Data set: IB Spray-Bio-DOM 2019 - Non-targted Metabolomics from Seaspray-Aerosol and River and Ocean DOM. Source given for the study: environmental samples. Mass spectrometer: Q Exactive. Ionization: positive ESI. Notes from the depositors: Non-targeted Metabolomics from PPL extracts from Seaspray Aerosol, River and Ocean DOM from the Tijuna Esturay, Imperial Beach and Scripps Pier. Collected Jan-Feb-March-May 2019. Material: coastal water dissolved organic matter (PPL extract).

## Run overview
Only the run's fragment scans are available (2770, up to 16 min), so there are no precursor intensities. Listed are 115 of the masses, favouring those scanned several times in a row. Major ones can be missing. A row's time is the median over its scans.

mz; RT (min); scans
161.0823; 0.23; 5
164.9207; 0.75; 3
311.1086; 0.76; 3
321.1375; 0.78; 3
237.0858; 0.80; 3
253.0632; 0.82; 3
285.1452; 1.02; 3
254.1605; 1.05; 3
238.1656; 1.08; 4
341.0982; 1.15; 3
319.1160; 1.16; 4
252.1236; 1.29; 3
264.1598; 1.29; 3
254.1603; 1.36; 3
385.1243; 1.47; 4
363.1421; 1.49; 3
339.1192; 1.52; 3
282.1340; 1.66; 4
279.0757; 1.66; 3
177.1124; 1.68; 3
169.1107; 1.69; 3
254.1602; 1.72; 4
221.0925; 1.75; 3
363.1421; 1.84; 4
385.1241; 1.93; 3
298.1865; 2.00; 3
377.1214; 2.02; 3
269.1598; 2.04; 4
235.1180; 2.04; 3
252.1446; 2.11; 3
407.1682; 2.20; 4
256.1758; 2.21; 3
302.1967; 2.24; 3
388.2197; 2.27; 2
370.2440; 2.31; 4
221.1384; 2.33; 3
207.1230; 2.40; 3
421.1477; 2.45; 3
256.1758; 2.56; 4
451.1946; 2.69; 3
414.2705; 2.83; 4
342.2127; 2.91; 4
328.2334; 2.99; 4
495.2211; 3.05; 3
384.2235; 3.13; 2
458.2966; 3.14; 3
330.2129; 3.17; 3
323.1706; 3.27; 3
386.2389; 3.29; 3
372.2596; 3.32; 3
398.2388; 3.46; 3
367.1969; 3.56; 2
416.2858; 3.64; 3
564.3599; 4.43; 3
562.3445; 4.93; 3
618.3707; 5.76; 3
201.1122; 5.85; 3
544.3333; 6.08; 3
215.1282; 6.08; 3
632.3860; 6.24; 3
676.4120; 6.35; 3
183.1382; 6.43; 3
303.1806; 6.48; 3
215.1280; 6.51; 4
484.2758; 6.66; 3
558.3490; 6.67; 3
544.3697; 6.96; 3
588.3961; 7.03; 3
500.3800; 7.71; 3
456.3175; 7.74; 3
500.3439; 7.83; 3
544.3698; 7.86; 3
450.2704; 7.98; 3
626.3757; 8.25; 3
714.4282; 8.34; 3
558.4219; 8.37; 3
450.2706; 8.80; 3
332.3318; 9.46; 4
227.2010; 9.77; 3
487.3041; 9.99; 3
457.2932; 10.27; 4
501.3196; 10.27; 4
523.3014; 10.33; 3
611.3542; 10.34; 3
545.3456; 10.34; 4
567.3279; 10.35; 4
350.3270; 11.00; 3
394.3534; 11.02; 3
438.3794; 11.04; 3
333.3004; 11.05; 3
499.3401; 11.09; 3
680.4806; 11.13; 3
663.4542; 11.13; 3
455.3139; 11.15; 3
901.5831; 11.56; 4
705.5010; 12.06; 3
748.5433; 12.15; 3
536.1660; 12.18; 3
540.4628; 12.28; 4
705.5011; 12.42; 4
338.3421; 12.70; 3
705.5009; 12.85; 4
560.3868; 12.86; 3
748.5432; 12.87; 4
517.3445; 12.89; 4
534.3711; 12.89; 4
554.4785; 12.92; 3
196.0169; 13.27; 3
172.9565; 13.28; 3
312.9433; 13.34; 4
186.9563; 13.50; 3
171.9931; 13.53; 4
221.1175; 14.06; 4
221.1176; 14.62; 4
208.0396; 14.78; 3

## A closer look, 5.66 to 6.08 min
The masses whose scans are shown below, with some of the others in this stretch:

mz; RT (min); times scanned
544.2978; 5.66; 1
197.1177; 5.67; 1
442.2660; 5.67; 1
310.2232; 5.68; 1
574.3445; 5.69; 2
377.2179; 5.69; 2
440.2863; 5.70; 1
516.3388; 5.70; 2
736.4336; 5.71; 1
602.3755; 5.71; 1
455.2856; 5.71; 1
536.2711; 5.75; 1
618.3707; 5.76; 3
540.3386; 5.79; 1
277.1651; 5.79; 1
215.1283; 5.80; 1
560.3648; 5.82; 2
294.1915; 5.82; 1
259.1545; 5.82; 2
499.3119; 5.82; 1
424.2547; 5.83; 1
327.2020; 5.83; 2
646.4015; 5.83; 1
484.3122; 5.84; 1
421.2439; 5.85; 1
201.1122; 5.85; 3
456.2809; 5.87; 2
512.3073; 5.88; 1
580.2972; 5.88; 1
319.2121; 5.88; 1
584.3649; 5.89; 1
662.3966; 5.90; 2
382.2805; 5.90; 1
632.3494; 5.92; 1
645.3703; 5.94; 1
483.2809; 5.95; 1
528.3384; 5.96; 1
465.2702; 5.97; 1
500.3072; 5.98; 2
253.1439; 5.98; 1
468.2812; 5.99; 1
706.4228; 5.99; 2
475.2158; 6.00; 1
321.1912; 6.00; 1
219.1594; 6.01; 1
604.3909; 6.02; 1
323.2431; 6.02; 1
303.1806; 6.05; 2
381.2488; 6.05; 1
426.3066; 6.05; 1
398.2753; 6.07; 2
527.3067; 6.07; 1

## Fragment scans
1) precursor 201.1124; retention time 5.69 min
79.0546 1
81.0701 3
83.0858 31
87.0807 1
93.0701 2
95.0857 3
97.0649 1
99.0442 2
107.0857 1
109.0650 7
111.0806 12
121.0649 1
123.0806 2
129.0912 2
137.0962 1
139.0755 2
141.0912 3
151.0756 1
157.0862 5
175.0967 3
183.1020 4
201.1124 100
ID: Composition C10H17O4+; not identified further. Possibly formed in the source.
Assigned peaks:
201.1124 = C10H17O4+ precursor
183.1020 = C10H15O3+ (H2O lost)
175.0967 = C8H15O4+ (C2H2 lost)
157.0862 = C8H13O3+ (C2H4O lost)
151.0756 = C9H11O2+
141.0912 = C8H13O2+ (C2H4O2 lost)
139.0755 = C8H11O2+ (C2H6O2 lost)
129.0912 = C7H13O2+ (C3H4O2 lost)
123.0806 = C8H11O+ (C2H6O3 lost)
121.0649 = C8H9O+
111.0806 = C7H11O+ (C3H6O3 lost)
109.0650 = C7H9O+ (C3H8O3 lost)
99.0442 = C5H7O2+ (C5H10O2 lost)
95.0857 = C7H11+ (C3H6O4 lost)
93.0701 = C7H9+ (C3H8O4 lost)
87.0807 = C5H11O+ (C5H6O3 lost)
83.0858 = C6H11+ (C4H6O4 lost)
81.0701 = C6H9+ (C4H8O4 lost)

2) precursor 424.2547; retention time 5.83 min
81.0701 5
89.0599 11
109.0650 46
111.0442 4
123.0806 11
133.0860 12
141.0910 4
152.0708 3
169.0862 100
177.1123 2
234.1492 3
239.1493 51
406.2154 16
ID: Composition C19H38NO9+; not identified further. This ion alone may not settle the call.
Assigned peaks:
239.1493 = C10H23O6+ (C9H15NO3 lost)
169.0862 = C9H13O3+
123.0806 = C8H11O+
111.0442 = C6H7O2+
109.0650 = C7H9O+
89.0599 = C4H9O2+
81.0701 = C6H9+

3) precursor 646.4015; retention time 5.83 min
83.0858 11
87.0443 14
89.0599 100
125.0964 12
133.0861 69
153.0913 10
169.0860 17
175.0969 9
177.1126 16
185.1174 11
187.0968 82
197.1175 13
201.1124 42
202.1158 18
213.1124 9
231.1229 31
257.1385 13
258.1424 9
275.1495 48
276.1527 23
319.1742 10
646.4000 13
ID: Ion formula probably C29H60NO14+.
Assigned peaks:
646.4000 = C29H60NO14+ precursor
275.1495 = C13H23O6+
257.1385 = C13H21O5+
231.1229 = C11H19O5+
213.1124 = C11H17O4+
201.1124 = C10H17O4+
197.1175 = C11H17O3+
187.0968 = C9H15O4+
185.1174 = C10H17O3+
175.0969 = C8H15O4+
169.0860 = C9H13O3+
153.0913 = C9H13O2+
125.0964 = C8H13O+
89.0599 = C4H9O2+
87.0443 = C4H7O2+
83.0858 = C6H11+

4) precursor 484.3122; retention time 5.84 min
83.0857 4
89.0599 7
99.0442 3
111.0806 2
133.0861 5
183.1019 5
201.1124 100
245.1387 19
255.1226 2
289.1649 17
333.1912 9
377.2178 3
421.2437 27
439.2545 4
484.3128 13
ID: Ion formula probably C22H46NO10+.
Assigned peaks:
484.3128 = C22H46NO10+ precursor
421.2437 = C20H37O9+
245.1387 = C12H21O5+
201.1124 = C10H17O4+
183.1019 = C10H15O3+
89.0599 = C4H9O2+

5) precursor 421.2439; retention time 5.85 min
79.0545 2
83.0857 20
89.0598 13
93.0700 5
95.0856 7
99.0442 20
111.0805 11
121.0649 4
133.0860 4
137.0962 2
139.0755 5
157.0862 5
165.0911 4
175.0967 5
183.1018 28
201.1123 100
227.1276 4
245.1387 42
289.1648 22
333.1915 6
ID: Ion C20H37O9+, likely [M+H]+ of C20H36O9; structure open.
Assigned peaks:
333.1915 = C16H29O7+ (C4H8O2 lost)
289.1648 = C14H25O6+ (C6H12O3 lost)
245.1387 = C12H21O5+ (C8H16O4 lost)
201.1123 = C10H17O4+
183.1018 = C10H15O3+
175.0967 = C8H15O4+
157.0862 = C8H13O3+
139.0755 = C8H11O2+
111.0805 = C7H11O+
99.0442 = C5H7O2+
95.0856 = C7H11+
93.0700 = C7H9+
89.0598 = C4H9O2+
83.0857 = C6H11+
Candidates for C20H36O9 [M+H]+, with the chance of each:
O=C1CCCCCCC(=O)OCCOCCOCCOCCOCCOCCO1 (in silico): 13%
none of these: 87%

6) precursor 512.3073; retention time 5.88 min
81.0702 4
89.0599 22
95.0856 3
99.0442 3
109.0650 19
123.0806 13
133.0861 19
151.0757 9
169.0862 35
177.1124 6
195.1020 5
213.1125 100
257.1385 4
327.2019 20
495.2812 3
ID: Ion C23H46NO11+, likely [M+NH4]+ of C23H42O11; structure open.
Assigned peaks:
327.2019 = C14H31O8+ (C9H15NO3 lost)
213.1125 = C11H17O4+
195.1020 = C11H15O3+
169.0862 = C9H13O3+
151.0757 = C9H11O2+
123.0806 = C8H11O+
109.0650 = C7H9O+
89.0599 = C4H9O2+

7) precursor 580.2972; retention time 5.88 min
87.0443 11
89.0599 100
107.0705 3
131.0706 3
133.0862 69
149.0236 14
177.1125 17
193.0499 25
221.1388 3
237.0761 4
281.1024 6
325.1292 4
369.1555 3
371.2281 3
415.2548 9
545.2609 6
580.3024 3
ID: Ion C26H46NO13+, likely [M+NH4]+ of C26H42O13; structure open. Likely class: Benzene and substituted derivatives.
Assigned peaks:
580.3024 = C26H46NO13+ precursor
545.2609 = C26H41O12+ (H2O + NH3 lost)
415.2548 = C18H39O10+ (C8H7NO3 lost)
281.1024 = C14H17O6+
193.0499 = C10H9O4+
149.0236 = C8H5O3+
89.0599 = C4H9O2+
87.0443 = C4H7O2+
Candidates for C26H42O13 [M+NH4]+, with the chance of each:
O=C(O)c1ccccc1C(=O)OCCOCCOCCOCCOCCOCCOCCOCCOCCO (in silico): 16%
none of these: 84%

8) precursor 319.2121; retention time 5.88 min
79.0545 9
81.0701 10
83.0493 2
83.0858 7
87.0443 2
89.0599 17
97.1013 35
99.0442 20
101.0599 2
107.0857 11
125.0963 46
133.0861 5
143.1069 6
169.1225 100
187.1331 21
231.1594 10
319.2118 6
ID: Composition C16H31O6+; not identified further.
Assigned peaks:
319.2118 = C16H31O6+ precursor
231.1594 = C12H23O4+ (C4H8O2 lost)
187.1331 = C10H19O3+ (C6H12O3 lost)
169.1225 = C10H17O2+ (C6H14O4 lost)
143.1069 = C8H15O2+ (C8H16O4 lost)
125.0963 = C8H13O+ (C8H18O5 lost)
107.0857 = C8H11+
99.0442 = C5H7O2+
97.1013 = C7H13+
89.0599 = C4H9O2+
83.0858 = C6H11+
81.0701 = C6H9+
79.0545 = C6H7+

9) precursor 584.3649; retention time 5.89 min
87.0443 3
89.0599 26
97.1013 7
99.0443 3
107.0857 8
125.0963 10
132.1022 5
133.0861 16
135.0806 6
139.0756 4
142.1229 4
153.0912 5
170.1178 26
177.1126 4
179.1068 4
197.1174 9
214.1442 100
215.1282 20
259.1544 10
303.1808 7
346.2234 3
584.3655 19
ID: Ion C27H54NO12+, likely [M+H]+ of C27H53NO12; structure open.
Assigned peaks:
584.3655 = C27H54NO12+ precursor
303.1808 = C15H27O6+
259.1544 = C13H23O5+
215.1282 = C11H19O4+
214.1442 = C11H20NO3+
197.1174 = C11H17O3+
170.1178 = C9H16NO2+
153.0912 = C9H13O2+
135.0806 = C9H11O+
132.1022 = C6H14NO2+
125.0963 = C8H13O+
107.0857 = C8H11+
97.1013 = C7H13+
89.0599 = C4H9O2+

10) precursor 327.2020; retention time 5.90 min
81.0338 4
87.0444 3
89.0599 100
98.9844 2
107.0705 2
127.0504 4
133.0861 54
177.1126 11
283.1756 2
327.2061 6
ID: heptaethylene glycol, OCCOCCOCCOCCOCCOCCOCCO or a close isomer (C14H30O8, [M+H]+). Likely class: Organooxygen compounds.
Assigned peaks:
89.0599 = C4H9O2+
81.0338 = C5H5O+
Candidates for C14H30O8 [M+H]+, with the chance of each:
heptaethylene glycol, OCCOCCOCCOCCOCCOCCOCCO: 48%
none of these: 52%

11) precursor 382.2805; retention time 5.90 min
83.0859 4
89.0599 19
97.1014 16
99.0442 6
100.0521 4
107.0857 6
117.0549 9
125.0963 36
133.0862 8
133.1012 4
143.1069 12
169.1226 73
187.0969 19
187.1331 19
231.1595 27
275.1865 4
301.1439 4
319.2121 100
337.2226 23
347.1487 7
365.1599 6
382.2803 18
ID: Ion C18H40NO7+, likely [M+NH4]+ of C18H36O7; structure open.
Assigned peaks:
382.2803 = C18H40NO7+ precursor
337.2226 = C16H33O7+ (C2H7N lost)
319.2121 = C16H31O6+
187.1331 = C10H19O3+
187.0969 = C9H15O4+
169.1226 = C10H17O2+
143.1069 = C8H15O2+
125.0963 = C8H13O+
117.0549 = C5H9O3+
107.0857 = C8H11+
99.0442 = C5H7O2+
97.1014 = C7H13+
89.0599 = C4H9O2+

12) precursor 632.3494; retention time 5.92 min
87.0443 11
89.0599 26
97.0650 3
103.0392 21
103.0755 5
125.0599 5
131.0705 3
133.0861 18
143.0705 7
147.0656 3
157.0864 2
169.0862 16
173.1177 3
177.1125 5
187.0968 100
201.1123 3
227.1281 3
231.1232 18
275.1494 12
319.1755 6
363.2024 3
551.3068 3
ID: Ion formula probably C27H54NO15+.
Assigned peaks:
319.1755 = C15H27O7+
275.1494 = C13H23O6+
231.1232 = C11H19O5+
187.0968 = C9H15O4+
169.0862 = C9H13O3+
143.0705 = C7H11O3+
125.0599 = C7H9O2+
103.0755 = C5H11O2+
103.0392 = C4H7O3+
89.0599 = C4H9O2+
87.0443 = C4H7O2+

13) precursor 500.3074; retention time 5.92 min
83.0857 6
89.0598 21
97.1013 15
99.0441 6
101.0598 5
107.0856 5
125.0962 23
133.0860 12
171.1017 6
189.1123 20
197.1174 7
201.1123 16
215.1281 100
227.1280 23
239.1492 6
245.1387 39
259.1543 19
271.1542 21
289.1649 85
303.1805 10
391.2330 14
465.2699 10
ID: Ion C22H46NO11+, likely [M+NH4]+ of C22H42O11; structure open.
Assigned peaks:
465.2699 = C22H41O10+ (H2O + NH3 lost)
391.2330 = C19H35O8+
271.1542 = C14H23O5+
259.1543 = C13H23O5+
245.1387 = C12H21O5+
239.1492 = C10H23O6+
227.1280 = C12H19O4+
215.1281 = C11H19O4+
201.1123 = C10H17O4+
197.1174 = C11H17O3+
189.1123 = C9H17O4+
171.1017 = C9H15O3+
125.0962 = C8H13O+
107.0856 = C8H11+
101.0598 = C5H9O2+
99.0441 = C5H7O2+
97.1013 = C7H13+
89.0598 = C4H9O2+
83.0857 = C6H11+

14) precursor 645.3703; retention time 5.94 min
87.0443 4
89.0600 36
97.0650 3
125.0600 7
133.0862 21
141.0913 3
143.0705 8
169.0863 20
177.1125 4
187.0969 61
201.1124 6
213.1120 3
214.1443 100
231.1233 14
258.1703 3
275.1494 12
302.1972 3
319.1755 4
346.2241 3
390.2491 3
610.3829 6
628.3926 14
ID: Composition C29H57O15+; not identified further. This ion alone may not settle the call.
Assigned peaks:
275.1494 = C13H23O6+
231.1233 = C11H19O5+
201.1124 = C10H17O4+
187.0969 = C9H15O4+
169.0863 = C9H13O3+
143.0705 = C7H11O3+
125.0600 = C7H9O2+
89.0600 = C4H9O2+
87.0443 = C4H7O2+

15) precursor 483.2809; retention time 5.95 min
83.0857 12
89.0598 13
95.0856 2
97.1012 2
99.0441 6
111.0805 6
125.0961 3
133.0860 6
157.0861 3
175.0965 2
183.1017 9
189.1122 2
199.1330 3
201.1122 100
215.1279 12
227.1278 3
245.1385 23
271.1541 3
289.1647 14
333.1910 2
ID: Elutes with scan 13, and together they fit one molecule, C22H42O11, as [M+NH4]+ there and [M+H]+ here. So this ion is probably C22H43O11+.
Assigned peaks:
289.1647 = C14H25O6+ (C8H18O5 lost)
245.1385 = C12H21O5+
215.1279 = C11H19O4+
201.1122 = C10H17O4+
183.1017 = C10H15O3+
111.0805 = C7H11O+
99.0441 = C5H7O2+
89.0598 = C4H9O2+
83.0857 = C6H11+

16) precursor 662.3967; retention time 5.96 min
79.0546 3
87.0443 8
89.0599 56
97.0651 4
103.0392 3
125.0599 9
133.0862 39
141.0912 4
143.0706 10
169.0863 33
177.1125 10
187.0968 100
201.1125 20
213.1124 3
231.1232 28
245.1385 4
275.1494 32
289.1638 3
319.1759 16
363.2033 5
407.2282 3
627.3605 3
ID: Ion C29H60NO15+, likely [M+NH4]+ of C29H56O15; structure open.
Assigned peaks:
319.1759 = C15H27O7+
275.1494 = C13H23O6+
245.1385 = C12H21O5+
231.1232 = C11H19O5+
201.1125 = C10H17O4+
187.0968 = C9H15O4+
169.0863 = C9H13O3+
143.0706 = C7H11O3+
141.0912 = C8H13O2+
125.0599 = C7H9O2+
89.0599 = C4H9O2+
87.0443 = C4H7O2+
Candidates for C29H56O15 [M+NH4]+, with the chance of each:
O=C(O)CCCCCC(=O)OCCOCCOCCOCCOCCOCCOCCOCCOCCOCCOCCO (in silico): 6%
O=C(CCCCCC(=O)OCCOCCOCCOCCOCCOCCO)OCCOCCOCCOCCOCCO (in silico): 4%
none of these: 90%

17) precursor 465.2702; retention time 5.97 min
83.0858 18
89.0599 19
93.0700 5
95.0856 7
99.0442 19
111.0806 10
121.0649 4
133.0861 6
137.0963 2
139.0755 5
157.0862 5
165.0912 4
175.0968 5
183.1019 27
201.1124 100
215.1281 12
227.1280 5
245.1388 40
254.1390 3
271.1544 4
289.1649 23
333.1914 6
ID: Appears at about the same time as scan 13, and the two masses fit one molecule, C22H42O11, as [M+NH4]+ there and [M+H-H2O]+ here. The ion is then C22H41O10+.
Assigned peaks:
333.1914 = C16H29O7+ (C6H12O3 lost)
289.1649 = C14H25O6+ (C8H16O4 lost)
245.1388 = C12H21O5+
227.1280 = C12H19O4+
215.1281 = C11H19O4+
201.1124 = C10H17O4+
183.1019 = C10H15O3+
175.0968 = C8H15O4+
157.0862 = C8H13O3+
139.0755 = C8H11O2+
111.0806 = C7H11O+
99.0442 = C5H7O2+
95.0856 = C7H11+
93.0700 = C7H9+
89.0599 = C4H9O2+
83.0858 = C6H11+
Candidates for C22H40O10 [M+H]+, with the chance of each:
O=C1CCCCCCC(=O)OCCOCCOCCOCCOCCOCCOCCO1 (in silico): 10%
none of these: 90%

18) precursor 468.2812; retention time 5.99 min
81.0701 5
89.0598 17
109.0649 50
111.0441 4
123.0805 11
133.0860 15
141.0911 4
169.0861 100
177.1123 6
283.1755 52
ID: Composition C21H42NO10+; not identified further. This ion alone may not settle the call.
Assigned peaks:
283.1755 = C12H27O7+ (C9H15NO3 lost)
169.0861 = C9H13O3+
141.0911 = C8H13O2+
123.0805 = C8H11O+
111.0441 = C6H7O2+
109.0649 = C7H9O+
89.0598 = C4H9O2+
81.0701 = C6H9+

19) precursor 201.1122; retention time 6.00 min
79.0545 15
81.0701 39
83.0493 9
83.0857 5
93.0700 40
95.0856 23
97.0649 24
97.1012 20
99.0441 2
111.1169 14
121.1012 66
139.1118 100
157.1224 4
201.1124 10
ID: Composition C10H17O4+; not identified further.
Assigned peaks:
201.1124 = C10H17O4+ precursor
157.1224 = C9H17O2+ (CO2 lost)
139.1118 = C9H15O+ (CH2O3 lost)
121.1012 = C9H13+ (CH4O4 lost)
111.1169 = C8H15+ (C2H2O4 lost)
97.1012 = C7H13+ (C3H4O4 lost)
97.0649 = C6H9O+ (C4H8O3 lost)
95.0856 = C7H11+ (C3H6O4 lost)
93.0700 = C7H9+ (C3H8O4 lost)
83.0857 = C6H11+ (C4H6O4 lost)
83.0493 = C5H7O+ (C5H10O3 lost)
81.0701 = C6H9+ (C4H8O4 lost)
79.0545 = C6H7+ (C4H10O4 lost)

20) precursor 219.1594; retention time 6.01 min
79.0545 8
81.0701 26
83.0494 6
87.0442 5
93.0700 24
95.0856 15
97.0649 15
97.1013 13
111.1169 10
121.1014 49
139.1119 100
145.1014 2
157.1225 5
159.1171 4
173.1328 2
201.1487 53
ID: Ion C11H23O4+, likely [M+H]+ of C11H22O4; structure open.
Assigned peaks:
201.1487 = C11H21O3+ (H2O lost)
157.1225 = C9H17O2+ (C2H6O2 lost)
139.1119 = C9H15O+
121.1014 = C9H13+
111.1169 = C8H15+ (C3H8O4 lost)
97.1013 = C7H13+ (C4H10O4 lost)
97.0649 = C6H9O+
95.0856 = C7H11+
93.0700 = C7H9+
87.0442 = C4H7O2+ (C7H16O2 lost)
83.0494 = C5H7O+
81.0701 = C6H9+
79.0545 = C6H7+
Candidates for C11H22O4 [M+H]+, with the chance of each:
2-hydroxyethyl 3-hydroxynonanoate, CCCCCCC(O)CC(=O)OCCO: 16%
O=C(CCCCCCCCO)OCCO (in silico): 12%
none of these: 72%

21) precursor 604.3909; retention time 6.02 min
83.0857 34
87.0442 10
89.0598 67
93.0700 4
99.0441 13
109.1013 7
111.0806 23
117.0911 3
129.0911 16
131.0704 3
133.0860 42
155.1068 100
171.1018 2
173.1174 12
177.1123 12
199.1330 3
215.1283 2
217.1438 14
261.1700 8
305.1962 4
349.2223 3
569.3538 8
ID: Ion C27H58NO13+, likely [M+NH4]+ of C27H54O13; structure open.
Assigned peaks:
569.3538 = C27H53O12+ (H2O + NH3 lost)
261.1700 = C13H25O5+
217.1438 = C11H21O4+
173.1174 = C9H17O3+
155.1068 = C9H15O2+
129.0911 = C7H13O2+
111.0806 = C7H11O+
109.1013 = C8H13+
99.0441 = C5H7O2+
93.0700 = C7H9+
89.0598 = C4H9O2+
87.0442 = C4H7O2+
83.0857 = C6H11+

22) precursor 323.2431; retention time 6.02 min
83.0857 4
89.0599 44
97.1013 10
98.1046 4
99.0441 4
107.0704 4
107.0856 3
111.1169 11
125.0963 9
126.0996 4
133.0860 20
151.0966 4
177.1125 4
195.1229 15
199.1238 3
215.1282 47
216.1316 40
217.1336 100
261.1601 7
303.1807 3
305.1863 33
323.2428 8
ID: By mass alone: 111.1169 C8H15+, 97.1013 C7H13+, 89.0599 C4H9O2+. Possible markers: 89.0599 (polyethylene glycol unit).

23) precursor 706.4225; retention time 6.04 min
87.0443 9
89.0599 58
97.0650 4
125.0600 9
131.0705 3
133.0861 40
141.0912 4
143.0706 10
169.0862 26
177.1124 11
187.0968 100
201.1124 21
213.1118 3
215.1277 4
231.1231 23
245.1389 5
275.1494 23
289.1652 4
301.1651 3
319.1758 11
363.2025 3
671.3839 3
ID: Ion C31H64NO16+, likely [M+NH4]+ of C31H60O16; structure open.
Assigned peaks:
319.1758 = C15H27O7+
289.1652 = C14H25O6+
275.1494 = C13H23O6+
245.1389 = C12H21O5+
231.1231 = C11H19O5+
201.1124 = C10H17O4+
187.0968 = C9H15O4+
169.0862 = C9H13O3+
143.0706 = C7H11O3+
141.0912 = C8H13O2+
125.0600 = C7H9O2+
97.0650 = C6H9O+
89.0599 = C4H9O2+
87.0443 = C4H7O2+
Candidates for C31H60O16 [M+NH4]+, with the chance of each:
O=C(O)CCCCCC(=O)OCCOCCOCCOCCOCCOCCOCCOCCOCCOCCOCCOCCO (in silico): 12%
O=C(CCCCCC(=O)OCCOCCOCCOCCOCCOCCO)OCCOCCOCCOCCOCCOCCO (in silico): 4%
none of these: 84%

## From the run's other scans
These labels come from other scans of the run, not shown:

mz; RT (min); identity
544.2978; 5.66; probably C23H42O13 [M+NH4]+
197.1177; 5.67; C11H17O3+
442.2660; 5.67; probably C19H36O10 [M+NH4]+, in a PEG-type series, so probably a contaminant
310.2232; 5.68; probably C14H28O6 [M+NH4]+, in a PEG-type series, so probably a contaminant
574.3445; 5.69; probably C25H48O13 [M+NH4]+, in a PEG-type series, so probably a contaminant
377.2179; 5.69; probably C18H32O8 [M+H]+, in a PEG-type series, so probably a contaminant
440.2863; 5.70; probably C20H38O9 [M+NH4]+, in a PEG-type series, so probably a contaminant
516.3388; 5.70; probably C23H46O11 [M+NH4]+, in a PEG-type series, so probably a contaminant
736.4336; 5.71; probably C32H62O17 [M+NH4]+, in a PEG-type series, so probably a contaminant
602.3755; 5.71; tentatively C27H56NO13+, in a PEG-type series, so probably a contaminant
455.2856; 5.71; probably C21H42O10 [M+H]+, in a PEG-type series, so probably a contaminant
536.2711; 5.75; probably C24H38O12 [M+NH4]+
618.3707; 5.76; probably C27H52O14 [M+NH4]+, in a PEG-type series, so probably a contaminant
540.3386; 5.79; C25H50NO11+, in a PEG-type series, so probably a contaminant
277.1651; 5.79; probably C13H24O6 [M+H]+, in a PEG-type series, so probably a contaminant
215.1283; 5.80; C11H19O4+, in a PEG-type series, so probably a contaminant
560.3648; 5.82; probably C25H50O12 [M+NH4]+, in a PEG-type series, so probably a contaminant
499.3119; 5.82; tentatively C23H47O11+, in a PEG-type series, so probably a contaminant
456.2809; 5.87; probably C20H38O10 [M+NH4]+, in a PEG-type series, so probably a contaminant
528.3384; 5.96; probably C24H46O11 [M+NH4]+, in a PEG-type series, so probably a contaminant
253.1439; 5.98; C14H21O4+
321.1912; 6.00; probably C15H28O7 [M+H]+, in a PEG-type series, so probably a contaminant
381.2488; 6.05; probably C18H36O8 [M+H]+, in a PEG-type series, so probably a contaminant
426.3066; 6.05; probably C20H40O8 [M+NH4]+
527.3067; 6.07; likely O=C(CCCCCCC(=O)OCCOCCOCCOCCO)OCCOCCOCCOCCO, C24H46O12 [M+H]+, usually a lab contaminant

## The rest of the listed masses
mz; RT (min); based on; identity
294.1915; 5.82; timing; probably [M+NH4]+ of the molecule that gives 277.1651 (C13H24O6), in a PEG-type series, so probably a contaminant
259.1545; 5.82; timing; probably [M+H-H2O]+ of the molecule that gives 277.1651 (C13H24O6), in a PEG-type series, so probably a contaminant
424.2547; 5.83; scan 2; probably C19H38NO9+, in a PEG-type series, so probably a contaminant
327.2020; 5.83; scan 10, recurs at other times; heptaethylene glycol or an isomer, C14H30O8 [M+H]+, usually a lab contaminant (perhaps background, or a peak's tail)
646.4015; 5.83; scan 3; tentatively C29H60NO14+, in a PEG-type series, so probably a contaminant
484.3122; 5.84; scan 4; tentatively C22H46NO10+, in a PEG-type series, so probably a contaminant
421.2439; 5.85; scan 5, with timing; probably [M+H-H2O]+ of the molecule that gives 456.2809 (C20H38O10), in a PEG-type series, so probably a contaminant
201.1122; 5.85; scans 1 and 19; C10H17O4+, in a PEG-type series, so probably a contaminant
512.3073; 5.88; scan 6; probably C23H42O11 [M+NH4]+, in a PEG-type series, so probably a contaminant
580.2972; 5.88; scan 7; probably C26H42O13 [M+NH4]+
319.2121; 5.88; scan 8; C16H31O6+, in a PEG-type series, so probably a contaminant
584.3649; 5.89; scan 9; probably C27H53NO12 [M+H]+, in a PEG-type series, so probably a contaminant
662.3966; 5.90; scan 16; probably C29H56O15 [M+NH4]+, in a PEG-type series, so probably a contaminant
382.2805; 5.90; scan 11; probably C18H36O7 [M+NH4]+
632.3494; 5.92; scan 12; tentatively C27H54NO15+
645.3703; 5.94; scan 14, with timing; probably [M+H]+ of the molecule that gives 662.3966 (C29H56O15), in a PEG-type series, so probably a contaminant
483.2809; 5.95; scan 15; probably C22H42O11 [M+H]+, in a PEG-type series, so probably a contaminant
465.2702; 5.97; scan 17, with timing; probably [M+H-H2O]+ of the molecule that gives 483.2809 (C22H42O11), in a PEG-type series, so probably a contaminant
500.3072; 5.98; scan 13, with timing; probably [M+NH4]+ of the molecule that gives 483.2809 (C22H42O11), in a PEG-type series, so probably a contaminant
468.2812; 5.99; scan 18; probably C21H42NO10+, in a PEG-type series, so probably a contaminant
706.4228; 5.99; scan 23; probably C31H60O16 [M+NH4]+, in a PEG-type series, so probably a contaminant
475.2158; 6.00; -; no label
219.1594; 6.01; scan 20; probably C11H22O4 [M+H]+, in a PEG-type series, so probably a contaminant
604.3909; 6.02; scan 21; probably C27H54O13 [M+NH4]+, in a PEG-type series, so probably a contaminant
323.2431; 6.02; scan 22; no label
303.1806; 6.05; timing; probably [M+H-H2O]+ of the molecule that gives 321.1912 (C15H28O7), in a PEG-type series, so probably a contaminant
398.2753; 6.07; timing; probably [M+NH4]+ of the molecule that gives 381.2488 (C18H36O8), in a PEG-type series, so probably a contaminant

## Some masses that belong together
- At 5.79 min, 3 masses probably come from one molecule, C13H24O6, in a PEG-type series, so probably a contaminant: 277.1651 [M+H]+, 294.1915 [M+NH4]+ and 259.1545 [M+H-H2O]+.
- At 5.87 min, 2 masses probably come from one molecule, C20H38O10, in a PEG-type series, so probably a contaminant: 456.2809 [M+NH4]+ and 421.2439 [M+H-H2O]+.
- At 5.90 min, 2 masses probably come from one molecule, C29H56O15, in a PEG-type series, so probably a contaminant: 662.3966 [M+NH4]+ and 645.3703 [M+H]+.
- At 5.95 min, 3 masses probably come from one molecule, C22H42O11, in a PEG-type series, so probably a contaminant: 483.2809 [M+H]+, 500.3072 [M+NH4]+ and 465.2702 [M+H-H2O]+.
- At 6.00 min, 2 masses probably come from one molecule, C15H28O7, in a PEG-type series, so probably a contaminant: 321.1912 [M+H]+ and 303.1806 [M+H-H2O]+.
- At 6.05 min, 2 masses probably come from one molecule, C18H36O8, in a PEG-type series, so probably a contaminant: 381.2488 [M+H]+ and 398.2753 [M+NH4]+.